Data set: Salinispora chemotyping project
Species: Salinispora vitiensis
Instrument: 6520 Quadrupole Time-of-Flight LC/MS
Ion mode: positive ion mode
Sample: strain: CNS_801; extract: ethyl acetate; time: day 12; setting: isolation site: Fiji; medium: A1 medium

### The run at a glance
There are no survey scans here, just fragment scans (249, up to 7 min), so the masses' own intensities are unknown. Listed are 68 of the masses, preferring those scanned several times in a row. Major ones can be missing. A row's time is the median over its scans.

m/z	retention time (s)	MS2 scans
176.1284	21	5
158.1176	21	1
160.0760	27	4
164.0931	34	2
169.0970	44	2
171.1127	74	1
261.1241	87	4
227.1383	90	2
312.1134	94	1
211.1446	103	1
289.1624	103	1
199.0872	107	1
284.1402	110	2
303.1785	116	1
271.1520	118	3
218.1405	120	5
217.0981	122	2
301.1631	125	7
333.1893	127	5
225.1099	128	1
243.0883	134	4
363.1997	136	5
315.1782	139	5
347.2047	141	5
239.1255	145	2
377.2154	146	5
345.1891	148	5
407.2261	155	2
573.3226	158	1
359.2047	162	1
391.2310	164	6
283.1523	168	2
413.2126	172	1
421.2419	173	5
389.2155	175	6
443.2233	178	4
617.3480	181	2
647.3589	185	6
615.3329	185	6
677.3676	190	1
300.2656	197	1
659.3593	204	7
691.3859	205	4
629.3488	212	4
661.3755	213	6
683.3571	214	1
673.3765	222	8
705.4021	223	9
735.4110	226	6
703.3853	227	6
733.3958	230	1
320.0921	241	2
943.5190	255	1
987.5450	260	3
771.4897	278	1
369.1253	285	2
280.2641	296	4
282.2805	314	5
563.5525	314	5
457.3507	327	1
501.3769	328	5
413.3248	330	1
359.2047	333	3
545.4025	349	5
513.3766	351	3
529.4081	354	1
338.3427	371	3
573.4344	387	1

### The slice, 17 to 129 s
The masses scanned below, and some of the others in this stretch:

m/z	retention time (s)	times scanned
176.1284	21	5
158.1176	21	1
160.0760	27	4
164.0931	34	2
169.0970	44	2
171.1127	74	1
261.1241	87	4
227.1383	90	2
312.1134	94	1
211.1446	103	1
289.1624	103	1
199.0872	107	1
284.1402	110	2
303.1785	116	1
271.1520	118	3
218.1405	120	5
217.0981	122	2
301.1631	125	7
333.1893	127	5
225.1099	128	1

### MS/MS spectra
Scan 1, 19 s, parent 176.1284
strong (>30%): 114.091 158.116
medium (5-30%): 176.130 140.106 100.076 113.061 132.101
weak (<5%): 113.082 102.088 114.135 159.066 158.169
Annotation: Likely formula C8H17NO3 ([M+H]+, ion C8H18NO3+).
Assigned peaks:
- 176.130 precursor
- 140.106 C8H14NO+ (2 H2O lost)
- 132.101 C6H14NO2+ (C2H4O lost)
- 114.091 C6H12NO+ (C2H6O2 lost)
- 100.076 C5H10NO+ (C3H8O2 lost)
Chance of each structure for C8H17NO3 [M+H]+:
- Rhodosamine, CC(O)C(O)C(CC=O)N(C)C (0.18)
- 4-(dimethylamino)-6-methyloxane-2,5-diol, CC1OC(O)CC(N(C)C)C1O (0.10)
- Desosamine, CC(O)CC(C(O)C=O)N(C)C (0.04)
- other (0.68)

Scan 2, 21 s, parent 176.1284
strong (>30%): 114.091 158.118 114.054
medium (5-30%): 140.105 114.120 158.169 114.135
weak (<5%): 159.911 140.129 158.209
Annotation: Likely formula C8H17NO3 ([M+H]+, ion C8H18NO3+). This scan alone may not settle the call.
Assigned peaks:
- 114.091 C6H12NO+ (C2H6O2 lost)
- 114.054 C5H8NO2+

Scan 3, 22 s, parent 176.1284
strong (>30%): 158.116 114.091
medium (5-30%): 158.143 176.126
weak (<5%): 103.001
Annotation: Ion formula C8H18NO3+; adduct and structure open. This scan alone may not settle the call.

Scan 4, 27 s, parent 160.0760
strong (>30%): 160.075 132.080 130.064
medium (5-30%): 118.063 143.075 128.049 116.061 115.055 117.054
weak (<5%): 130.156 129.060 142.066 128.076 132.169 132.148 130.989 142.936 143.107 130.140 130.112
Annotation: Tentatively quinolin-4-ylmethanol, OCc1ccnc2ccccc12 (C10H9NO, [M+H]+). Likely class: Quinolines and derivatives. This scan alone may not settle the call.
Assigned peaks:
- 160.075 precursor
- 132.080 C9H10N+ (CO lost)
- 128.049 C9H6N+ (CH4O lost)
Chance of each structure for C10H9NO [M+H]+:
- quinolin-4-ylmethanol, OCc1ccnc2ccccc12 (0.55)
- other (0.45)

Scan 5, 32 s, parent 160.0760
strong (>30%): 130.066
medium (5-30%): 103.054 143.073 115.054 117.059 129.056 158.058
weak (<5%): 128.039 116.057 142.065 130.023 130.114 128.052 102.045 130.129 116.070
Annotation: Likely formula C10H9NO ([M+H]+, ion C10H10NO+).
Assigned peaks:
- 143.073 C10H9N+•
- 130.066 C9H8N+ (CH2O lost)
- 129.056 C9H7N+•
- 115.054 C9H7+ (CH3NO lost)
- 103.054 C8H7+ (C2H3NO lost)

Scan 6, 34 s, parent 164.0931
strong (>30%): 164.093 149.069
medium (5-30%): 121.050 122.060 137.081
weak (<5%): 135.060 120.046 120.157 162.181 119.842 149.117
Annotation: Likely formula C7H9N5 ([M+H]+, ion C7H10N5+).
Assigned peaks:
- 164.093 precursor
- 149.069 C6H7N5+•
- 137.081 C6H9N4+ (HCN lost)
- 121.050 C5H5N4+ (C2H5N lost)
Chance of each structure for C7H9N5 [M+H]+:
- 6-dimethylaminopurine, CN(C)c1ncnc2nc[nH]c12 (0.41)
- other (0.59)

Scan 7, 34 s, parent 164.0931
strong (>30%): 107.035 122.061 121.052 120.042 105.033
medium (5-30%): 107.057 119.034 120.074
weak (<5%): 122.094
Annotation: [M+H]+ of C7H9N5, probably 6-dimethylaminopurine, CN(C)c1ncnc2nc[nH]c12.
Assigned peaks:
- 120.042 C5H4N4+•
- 119.034 C5H3N4+ (C2H7N lost)
- 107.035 C4H3N4+ (C3H7N lost)
- 105.033 C5H3N3+•
Chance of each structure for C7H9N5 [M+H]+:
- 6-dimethylaminopurine, CN(C)c1ncnc2nc[nH]c12 (0.83)
- other (0.17)

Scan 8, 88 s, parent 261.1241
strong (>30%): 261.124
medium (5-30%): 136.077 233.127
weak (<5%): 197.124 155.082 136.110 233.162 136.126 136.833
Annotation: Ion formula C14H17N2O3+; adduct and structure open. This scan alone may not settle the call.

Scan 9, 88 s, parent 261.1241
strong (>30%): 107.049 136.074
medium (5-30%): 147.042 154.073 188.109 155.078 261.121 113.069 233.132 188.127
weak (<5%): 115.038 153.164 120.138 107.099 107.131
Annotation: Ion formula C14H17N2O3+; adduct and structure open. This scan alone may not settle the call. Much of the strong signal is not assigned to this ion.

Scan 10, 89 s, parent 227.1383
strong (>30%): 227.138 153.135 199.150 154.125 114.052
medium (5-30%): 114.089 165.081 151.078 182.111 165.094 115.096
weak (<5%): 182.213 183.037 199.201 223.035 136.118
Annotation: Ion formula probably C11H19N2O3+. This scan alone may not settle the call. Much of the strong signal is not assigned to this ion.

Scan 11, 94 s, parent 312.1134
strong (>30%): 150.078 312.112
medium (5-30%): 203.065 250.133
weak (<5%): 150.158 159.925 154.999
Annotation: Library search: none. No formula scored well.

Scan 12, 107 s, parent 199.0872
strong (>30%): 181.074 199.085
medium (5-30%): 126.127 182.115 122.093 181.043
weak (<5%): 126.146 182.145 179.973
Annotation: Ion formula probably C12H11N2O+. This scan alone may not settle the call.

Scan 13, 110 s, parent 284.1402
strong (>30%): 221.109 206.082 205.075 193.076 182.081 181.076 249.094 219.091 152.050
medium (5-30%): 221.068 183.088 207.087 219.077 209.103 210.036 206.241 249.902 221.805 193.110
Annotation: Likely formula C16H17N3O2 ([M+H]+, ion C16H18N3O2+).

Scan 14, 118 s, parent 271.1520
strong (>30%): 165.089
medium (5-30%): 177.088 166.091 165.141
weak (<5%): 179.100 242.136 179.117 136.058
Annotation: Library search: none. No formula scored well.

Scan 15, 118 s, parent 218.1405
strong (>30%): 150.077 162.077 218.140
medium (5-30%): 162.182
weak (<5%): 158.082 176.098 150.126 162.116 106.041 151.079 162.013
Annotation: Likely formula C11H15N5 ([M+H]+, ion C11H16N5+).
Assigned peaks:
- 218.140 precursor
- 162.077 C7H8N5+ (C4H8 lost)
- 150.077 C6H8N5+ (C5H8 lost)
Chance of each structure for C11H15N5 [M+H]+:
- 9-methyl-N-(3-methylbut-2-enyl)purin-6-amine, CC(C)=CCNc1ncnc2c1ncn2C (0.50)
- CC(C)=CCNc1ncnc2c1cnn2C (0.07)
- 7-methyl-N-(3-methylbut-2-enyl)purin-6-amine, CC(C)=CCNc1ncnc2ncn(C)c12 (0.07)
- other (0.36)

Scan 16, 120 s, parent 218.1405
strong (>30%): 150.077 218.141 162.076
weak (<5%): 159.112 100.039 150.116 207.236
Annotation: Likely formula C11H15N5 ([M+H]+, ion C11H16N5+). This scan alone may not settle the call.
Assigned peaks:
- 218.141 precursor
- 150.077 C6H8N5+ (C5H8 lost)
Chance of each structure for C11H15N5 [M+H]+:
- 9-methyl-N-(3-methylbut-2-enyl)purin-6-amine, CC(C)=CCNc1ncnc2c1ncn2C (0.34)
- CC(C)=CCNc1ncnc2c1cnn2C (0.16)
- N-methyl-N-(3-methylbut-2-enyl)-7H-purin-6-amine, CC(C)=CCN(C)c1ncnc2nc[nH]c12 (0.03)
- 7-methyl-N-(3-methylbut-2-enyl)purin-6-amine, CC(C)=CCNc1ncnc2ncn(C)c12 (0.03)
- other (0.44)

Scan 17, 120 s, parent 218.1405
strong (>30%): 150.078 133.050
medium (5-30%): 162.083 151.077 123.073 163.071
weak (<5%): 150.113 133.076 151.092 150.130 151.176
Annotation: Ion formula C11H16N5+; adduct and structure open. This scan alone may not settle the call.

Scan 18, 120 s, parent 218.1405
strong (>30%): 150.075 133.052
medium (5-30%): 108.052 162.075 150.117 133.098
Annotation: Ion formula C11H16N5+; adduct and structure open. This scan alone may not settle the call. Much of the strong signal is not assigned to this ion.

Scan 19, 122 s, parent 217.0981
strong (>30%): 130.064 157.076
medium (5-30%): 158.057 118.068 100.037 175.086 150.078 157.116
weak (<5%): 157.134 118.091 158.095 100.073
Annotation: Tentatively N-Acetyl-beta-oxotryptamine, CC(=O)NCC(=O)c1c[nH]c2ccccc12 (C12H12N2O2, [M+H]+).
Assigned peaks:
- 175.086 C10H11N2O+ (C2H2O lost)
- 157.076 C10H9N2+ (C2H4O2 lost)
- 150.078 C8H10N2O+•
- 130.064 C9H8N+ (C3H5NO2 lost)
Chance of each structure for C12H12N2O2 [M+H]+:
- N-Acetyl-beta-oxotryptamine, CC(=O)NCC(=O)c1c[nH]c2ccccc12 (0.70)
- N-[(1S)-1-(1H-indol-3-yl)-2-oxoethyl]acetamide, CC(=O)NC(C=O)c1c[nH]c2ccccc12 (0.04)
- other (0.26)

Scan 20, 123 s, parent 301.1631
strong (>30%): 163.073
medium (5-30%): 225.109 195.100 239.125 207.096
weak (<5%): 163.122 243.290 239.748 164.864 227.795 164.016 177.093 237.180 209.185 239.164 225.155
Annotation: Likely formula C11H20N6O4 ([M+H]+, ion C11H21N6O4+).
Assigned peaks:
- 239.125 C9H15N6O2+ (C2H6O2 lost)
- 225.109 C8H13N6O2+ (C3H8O2 lost)
- 163.073 C6H7N6+
Chance of each structure:
- COCNc1nc(N(CO)COC)nc(N(CO)COC)n1 as [M+H-H2O]+ (0.18)
- COCNc1nc(NC(C)=O)nc(N(COC)COC)n1 as [M+H]+ (0.07)
- COCN(CO)c1nc(NCO)nc(N(COC)COC)n1 as [M+H-H2O]+ (0.06)
- COCNc1nc(N(C)COC)nc(N(C=O)COC)n1 as [M+H]+ (0.04)
- other (0.65)

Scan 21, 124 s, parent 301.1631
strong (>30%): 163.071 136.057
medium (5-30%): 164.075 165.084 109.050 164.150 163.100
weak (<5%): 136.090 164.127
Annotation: Likely formula C11H20N6O4 ([M+H]+, ion C11H21N6O4+). This scan alone may not settle the call.
Assigned peaks:
- 164.150 C5H18N5O+

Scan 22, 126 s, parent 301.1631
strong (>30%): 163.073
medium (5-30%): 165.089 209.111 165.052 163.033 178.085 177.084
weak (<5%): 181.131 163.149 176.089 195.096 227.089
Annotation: Likely formula C11H20N6O4 ([M+H]+, ion C11H21N6O4+).
Assigned peaks:
- 165.089 C6H9N6+
- 163.073 C6H7N6+
Chance of each structure:
- COCNc1nc(N(CO)COC)nc(N(CO)COC)n1 as [M+H-H2O]+ (0.18)
- COCNc1nc(NC(C)=O)nc(N(COC)COC)n1 as [M+H]+ (0.07)
- COCN(CO)c1nc(NCO)nc(N(COC)COC)n1 as [M+H-H2O]+ (0.06)
- COCNc1nc(N(C)COC)nc(N(C=O)COC)n1 as [M+H]+ (0.04)
- other (0.65)

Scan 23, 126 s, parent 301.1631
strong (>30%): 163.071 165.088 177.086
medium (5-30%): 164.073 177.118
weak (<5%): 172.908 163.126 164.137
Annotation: Likely formula C11H20N6O4 ([M+H]+, ion C11H21N6O4+). This scan alone may not settle the call.
Assigned peaks:
- 177.086 C6H13N2O4+
- 165.088 C6H9N6+

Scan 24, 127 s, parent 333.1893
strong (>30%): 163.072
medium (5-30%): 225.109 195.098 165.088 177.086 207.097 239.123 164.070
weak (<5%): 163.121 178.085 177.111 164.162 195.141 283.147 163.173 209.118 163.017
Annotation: Likely formula C12H24N6O5 ([M+H]+, ion C12H25N6O5+).
Assigned peaks:
- 239.123 C9H15N6O2+
- 207.097 C7H15N2O5+
- 195.098 C6H15N2O5+
- 177.086 C6H13N2O4+
- 165.088 C6H9N6+
- 164.070 C9H10NO2+
- 163.072 C6H7N6+
Chance of each structure for C12H24N6O5 [M+H]+:
- COCN(COC)c1nc(NCO)nc(N(COC)COC)n1 (0.47)
- COCNc1nc(N(CO)COC)nc(N(COC)COC)n1 (0.30)
- other (0.23)

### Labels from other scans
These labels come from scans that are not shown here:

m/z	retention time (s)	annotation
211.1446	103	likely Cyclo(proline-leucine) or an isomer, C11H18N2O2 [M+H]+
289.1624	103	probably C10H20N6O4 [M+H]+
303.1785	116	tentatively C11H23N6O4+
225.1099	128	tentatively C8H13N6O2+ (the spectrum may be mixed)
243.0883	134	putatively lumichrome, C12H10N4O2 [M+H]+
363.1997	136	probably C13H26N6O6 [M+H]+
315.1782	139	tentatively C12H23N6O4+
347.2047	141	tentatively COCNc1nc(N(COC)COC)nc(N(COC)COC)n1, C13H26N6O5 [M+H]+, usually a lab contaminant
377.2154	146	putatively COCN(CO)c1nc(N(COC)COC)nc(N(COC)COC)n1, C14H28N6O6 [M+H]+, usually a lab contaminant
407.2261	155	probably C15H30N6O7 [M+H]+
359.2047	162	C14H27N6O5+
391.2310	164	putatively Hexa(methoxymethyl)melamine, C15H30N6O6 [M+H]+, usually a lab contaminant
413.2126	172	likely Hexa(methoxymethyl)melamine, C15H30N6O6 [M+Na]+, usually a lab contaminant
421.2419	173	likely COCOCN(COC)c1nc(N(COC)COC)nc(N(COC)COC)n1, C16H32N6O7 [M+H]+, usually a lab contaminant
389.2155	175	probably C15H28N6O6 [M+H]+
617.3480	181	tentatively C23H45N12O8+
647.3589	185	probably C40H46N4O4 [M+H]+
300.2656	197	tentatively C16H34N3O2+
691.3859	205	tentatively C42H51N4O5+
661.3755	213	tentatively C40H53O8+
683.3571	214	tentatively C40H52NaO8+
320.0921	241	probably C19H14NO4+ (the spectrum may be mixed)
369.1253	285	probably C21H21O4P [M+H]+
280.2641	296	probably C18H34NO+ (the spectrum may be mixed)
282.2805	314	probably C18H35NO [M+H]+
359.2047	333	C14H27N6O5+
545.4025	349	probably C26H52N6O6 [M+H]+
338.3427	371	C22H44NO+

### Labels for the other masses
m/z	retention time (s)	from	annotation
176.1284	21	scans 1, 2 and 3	probably C8H17NO3 [M+H]+
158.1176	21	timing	probably [M+H-H2O]+ of the molecule that gives 176.1284 (C8H17NO3)
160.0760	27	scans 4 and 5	tentatively quinolin-4-ylmethanol, C10H9NO [M+H]+
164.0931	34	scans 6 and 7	likely 6-dimethylaminopurine, C7H9N5 [M+H]+
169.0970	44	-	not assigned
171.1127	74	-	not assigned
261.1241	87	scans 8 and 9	probably C14H17N2O3+
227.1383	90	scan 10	tentatively C11H19N2O3+ (the spectrum may be mixed)
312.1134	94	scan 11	not assigned
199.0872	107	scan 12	tentatively C12H11N2O+
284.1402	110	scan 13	probably C16H17N3O2 [M+H]+
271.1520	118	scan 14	not assigned
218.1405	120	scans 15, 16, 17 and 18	probably C11H15N5 [M+H]+
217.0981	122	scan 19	tentatively N-Acetyl-beta-oxotryptamine, C12H12N2O2 [M+H]+
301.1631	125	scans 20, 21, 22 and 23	probably C11H20N6O4 [M+H]+
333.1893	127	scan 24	probably C12H24N6O5 [M+H]+
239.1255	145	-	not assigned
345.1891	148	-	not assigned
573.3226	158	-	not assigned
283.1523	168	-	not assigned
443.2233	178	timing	probably [M+Na]+ of the molecule that gives 421.2419 (likely COCOCN(COC)c1nc(N(COC)COC)nc(N(COC)COC)n1), usually a lab contaminant
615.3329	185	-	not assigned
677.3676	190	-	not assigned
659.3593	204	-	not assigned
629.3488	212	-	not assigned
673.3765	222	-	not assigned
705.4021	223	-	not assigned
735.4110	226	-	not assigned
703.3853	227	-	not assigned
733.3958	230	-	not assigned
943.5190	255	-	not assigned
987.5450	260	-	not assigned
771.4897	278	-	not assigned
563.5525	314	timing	probably [2M+H]+ of the molecule that gives 282.2805 (C18H35NO)
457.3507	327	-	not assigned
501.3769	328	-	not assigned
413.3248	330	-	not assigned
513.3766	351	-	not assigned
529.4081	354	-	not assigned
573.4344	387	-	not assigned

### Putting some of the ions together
- At 21 s, 2 masses probably come from one molecule, C8H17NO3: 176.1284 [M+H]+ and 158.1176 [M+H-H2O]+.
- At 173 s, 2 masses probably come from one molecule, likely COCOCN(COC)c1nc(N(COC)COC)nc(N(COC)COC)n1 (C16H32N6O7), usually a lab contaminant: 421.2419 [M+H]+ and 443.2233 [M+Na]+.
- At 314 s, 2 masses probably come from one molecule, C18H35NO: 282.2805 [M+H]+ and 563.5525 [2M+H]+.